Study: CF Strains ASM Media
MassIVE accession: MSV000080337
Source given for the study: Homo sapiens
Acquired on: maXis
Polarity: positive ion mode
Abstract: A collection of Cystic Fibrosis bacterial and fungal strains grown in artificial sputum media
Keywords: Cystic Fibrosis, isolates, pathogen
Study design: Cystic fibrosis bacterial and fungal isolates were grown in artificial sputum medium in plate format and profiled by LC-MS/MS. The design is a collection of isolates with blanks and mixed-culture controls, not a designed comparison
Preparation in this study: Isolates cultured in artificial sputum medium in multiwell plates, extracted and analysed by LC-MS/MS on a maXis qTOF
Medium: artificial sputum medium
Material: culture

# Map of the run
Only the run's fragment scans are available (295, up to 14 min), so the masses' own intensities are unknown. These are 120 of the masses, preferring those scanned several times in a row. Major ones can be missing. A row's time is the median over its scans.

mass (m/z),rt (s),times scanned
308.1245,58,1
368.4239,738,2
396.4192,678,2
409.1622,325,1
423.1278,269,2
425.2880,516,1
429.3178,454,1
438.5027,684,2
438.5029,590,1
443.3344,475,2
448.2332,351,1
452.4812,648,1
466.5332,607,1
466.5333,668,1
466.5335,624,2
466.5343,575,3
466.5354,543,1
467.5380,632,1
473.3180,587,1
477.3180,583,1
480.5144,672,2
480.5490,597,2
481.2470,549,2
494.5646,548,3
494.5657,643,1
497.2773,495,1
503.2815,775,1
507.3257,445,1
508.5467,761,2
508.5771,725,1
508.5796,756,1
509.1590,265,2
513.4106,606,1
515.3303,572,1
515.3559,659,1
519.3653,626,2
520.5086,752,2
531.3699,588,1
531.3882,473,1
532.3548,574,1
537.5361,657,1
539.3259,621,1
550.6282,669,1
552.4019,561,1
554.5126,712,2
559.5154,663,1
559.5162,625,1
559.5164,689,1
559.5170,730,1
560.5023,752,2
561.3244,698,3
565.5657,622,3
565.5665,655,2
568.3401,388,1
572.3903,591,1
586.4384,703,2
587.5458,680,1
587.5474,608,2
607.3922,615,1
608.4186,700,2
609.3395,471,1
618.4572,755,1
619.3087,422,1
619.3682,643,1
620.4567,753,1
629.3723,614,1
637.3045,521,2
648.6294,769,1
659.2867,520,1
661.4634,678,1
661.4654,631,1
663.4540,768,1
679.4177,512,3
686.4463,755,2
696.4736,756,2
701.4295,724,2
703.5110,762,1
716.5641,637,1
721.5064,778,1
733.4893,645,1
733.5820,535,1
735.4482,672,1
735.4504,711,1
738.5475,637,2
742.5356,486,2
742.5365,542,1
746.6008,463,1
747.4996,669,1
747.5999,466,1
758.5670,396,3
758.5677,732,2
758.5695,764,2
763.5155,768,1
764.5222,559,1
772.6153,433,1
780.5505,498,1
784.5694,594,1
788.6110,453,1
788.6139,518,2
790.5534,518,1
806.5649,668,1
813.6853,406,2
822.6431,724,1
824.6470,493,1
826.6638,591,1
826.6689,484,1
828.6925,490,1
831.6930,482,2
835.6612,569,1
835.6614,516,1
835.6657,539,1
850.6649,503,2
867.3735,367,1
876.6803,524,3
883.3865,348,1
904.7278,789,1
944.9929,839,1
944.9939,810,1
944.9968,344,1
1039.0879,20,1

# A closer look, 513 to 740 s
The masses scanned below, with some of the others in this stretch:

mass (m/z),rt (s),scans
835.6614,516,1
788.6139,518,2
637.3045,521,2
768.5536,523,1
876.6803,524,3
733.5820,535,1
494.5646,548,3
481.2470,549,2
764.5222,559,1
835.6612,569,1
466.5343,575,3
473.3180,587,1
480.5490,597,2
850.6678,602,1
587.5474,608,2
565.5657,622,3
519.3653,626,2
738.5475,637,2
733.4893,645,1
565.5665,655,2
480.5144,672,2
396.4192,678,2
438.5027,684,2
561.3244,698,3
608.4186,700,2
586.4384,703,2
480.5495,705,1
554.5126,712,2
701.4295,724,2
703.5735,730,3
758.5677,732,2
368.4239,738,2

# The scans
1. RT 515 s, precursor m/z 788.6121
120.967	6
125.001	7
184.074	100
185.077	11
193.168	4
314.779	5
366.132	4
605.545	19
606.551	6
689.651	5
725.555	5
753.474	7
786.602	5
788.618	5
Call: Likely formula C44H86NO8P ([M+H]+, ion C44H87NO8P+). Confidence 0.74. Likely class: Glycerophospholipids.
Peaks: 788.618 precursor | 184.074 C5H15NO4P+ | 125.001 C2H6O4P+ | 120.967 C2H2O4P+

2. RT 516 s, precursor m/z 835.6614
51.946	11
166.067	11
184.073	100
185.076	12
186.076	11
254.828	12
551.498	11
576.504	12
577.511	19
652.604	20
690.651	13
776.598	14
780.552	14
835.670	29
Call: Tentative composition C47H93N2NaO6P+. This ion alone may not settle the call. Confidence 0.63.
Peaks: 835.670 precursor | 776.598 C44H84NNaO6P+ (loss of C3H9N)

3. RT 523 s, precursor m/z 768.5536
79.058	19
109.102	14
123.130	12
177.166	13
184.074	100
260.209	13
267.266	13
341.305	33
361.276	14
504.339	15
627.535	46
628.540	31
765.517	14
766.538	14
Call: Ion formula C43H79NO8P+; adduct and structure open. Confidence 0.93. Likely class: Glycerophospholipids.
Peaks: 628.540 C37H75NO4P+ | 627.535 C41H71O4+ | 341.305 C21H41O3+ | 184.074 C5H15NO4P+ | 109.102 C8H13+

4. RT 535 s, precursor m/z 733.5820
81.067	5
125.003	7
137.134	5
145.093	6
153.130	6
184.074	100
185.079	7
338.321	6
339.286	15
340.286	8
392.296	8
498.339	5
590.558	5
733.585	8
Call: Tentative composition C40H82N2O7P+. Confidence 0.57.
Peaks: 733.585 precursor | 340.286 C20H38NO3+

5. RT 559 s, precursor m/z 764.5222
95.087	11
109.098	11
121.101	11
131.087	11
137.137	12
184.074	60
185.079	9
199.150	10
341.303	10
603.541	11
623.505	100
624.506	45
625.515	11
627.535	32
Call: Ion formula C43H75NO8P+; adduct and structure open. Confidence 0.98. Likely class: Glycerophospholipids.
Peaks: 627.535 C41H71O4+ | 623.505 C41H67O4+ | 341.303 C21H41O3+ | 199.150 C15H19+ | 121.101 C9H13+ | 95.087 C7H11+

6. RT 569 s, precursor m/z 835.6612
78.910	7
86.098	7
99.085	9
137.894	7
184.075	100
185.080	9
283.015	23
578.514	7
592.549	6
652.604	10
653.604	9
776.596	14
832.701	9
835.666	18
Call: Fragments with one fitting formula: 86.098 C5H12N+.

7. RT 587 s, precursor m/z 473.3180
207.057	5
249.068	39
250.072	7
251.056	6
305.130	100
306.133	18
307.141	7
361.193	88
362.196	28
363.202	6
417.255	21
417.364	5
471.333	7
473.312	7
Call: Likely formula C29H45O3P ([M+H]+, ion C29H46O3P+). Confidence 0.90. Likely class: Benzene and substituted derivatives.
Structure candidates for C29H45O3P [M+H]+, most likely first: 0.25 CC(C)(C)c1ccc(OP(C)(=O)Oc2ccc(C(C)(C)C)cc2C(C)(C)C)c(C(C)(C)C)c1 | 0.14 bis(2,4-ditert-butylphenyl) methyl phosphite, COP(Oc1ccc(C(C)(C)C)cc1C(C)(C)C)Oc1ccc(C(C)(C)C)cc1C(C)(C)C | 0.11 Cc1cc(C(C)(C)C)c(OP(O)Oc2ccc(C(C)(C)C)cc2C(C)(C)C)c(C(C)(C)C)c1 | 0.50 something else
Peaks: 473.312 precursor | 417.255 C25H38O3P+ (loss of C4H8) | 361.193 C21H30O3P+ | 305.130 C17H22O3P+

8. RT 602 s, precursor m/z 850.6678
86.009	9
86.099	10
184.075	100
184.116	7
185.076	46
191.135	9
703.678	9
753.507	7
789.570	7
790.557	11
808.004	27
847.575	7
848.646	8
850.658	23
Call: Lipid: PC O-42:5 (C50H92NO7P, [M+H]+). Sum composition; the individual chains are not resolved.

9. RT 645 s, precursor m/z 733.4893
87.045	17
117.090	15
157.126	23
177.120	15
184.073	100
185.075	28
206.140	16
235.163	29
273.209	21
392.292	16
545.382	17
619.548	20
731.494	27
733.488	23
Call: Fragments with one fitting formula: 87.045 C4H7O2+.

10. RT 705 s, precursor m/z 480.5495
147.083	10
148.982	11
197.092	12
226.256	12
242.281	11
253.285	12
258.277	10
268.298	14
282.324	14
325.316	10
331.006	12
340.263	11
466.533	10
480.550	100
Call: Tentative composition C33H70N+.

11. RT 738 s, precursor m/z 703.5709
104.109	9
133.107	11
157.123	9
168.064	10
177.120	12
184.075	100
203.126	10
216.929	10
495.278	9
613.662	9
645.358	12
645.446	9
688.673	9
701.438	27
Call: Tentatively the lipid SM 34:1;O2 (C39H79N2O6P, [M+H]+). Confidence 0.52.
Peaks: 184.075 C12H10NO+ | 157.123 C9H17O2+

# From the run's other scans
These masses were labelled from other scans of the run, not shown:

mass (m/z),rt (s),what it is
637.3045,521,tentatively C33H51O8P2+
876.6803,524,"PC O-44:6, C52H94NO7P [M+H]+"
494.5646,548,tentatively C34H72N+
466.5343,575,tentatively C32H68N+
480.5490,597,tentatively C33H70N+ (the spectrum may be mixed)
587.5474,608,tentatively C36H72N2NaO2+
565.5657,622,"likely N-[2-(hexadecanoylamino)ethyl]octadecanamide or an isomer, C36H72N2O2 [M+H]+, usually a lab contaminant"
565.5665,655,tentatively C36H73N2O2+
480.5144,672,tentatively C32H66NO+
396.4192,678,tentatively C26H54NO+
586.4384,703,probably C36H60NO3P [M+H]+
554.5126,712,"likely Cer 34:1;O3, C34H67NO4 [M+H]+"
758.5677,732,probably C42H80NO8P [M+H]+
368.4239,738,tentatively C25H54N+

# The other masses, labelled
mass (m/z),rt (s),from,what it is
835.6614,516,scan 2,tentatively C47H93N2NaO6P+
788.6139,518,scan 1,probably C44H86NO8P [M+H]+
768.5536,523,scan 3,C43H79NO8P+
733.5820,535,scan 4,tentatively C40H82N2O7P+
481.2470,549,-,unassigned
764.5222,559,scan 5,C43H75NO8P+
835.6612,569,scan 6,unassigned
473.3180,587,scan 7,probably C29H45O3P [M+H]+
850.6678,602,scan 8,"PC O-42:5, C50H92NO7P [M+H]+"
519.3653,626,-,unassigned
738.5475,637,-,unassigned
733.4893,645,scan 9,unassigned
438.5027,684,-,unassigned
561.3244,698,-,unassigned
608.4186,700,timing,probably [M+Na]+ of the molecule that gives 586.4384 (C36H60NO3P)
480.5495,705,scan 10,tentatively C33H70N+
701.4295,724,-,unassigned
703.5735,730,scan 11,"tentatively SM 34:1;O2, C39H79N2O6P [M+H]+"

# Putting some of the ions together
- At 703 s, 2 masses probably come from one molecule, C36H60NO3P: 586.4384 [M+H]+ and 608.4186 [M+Na]+.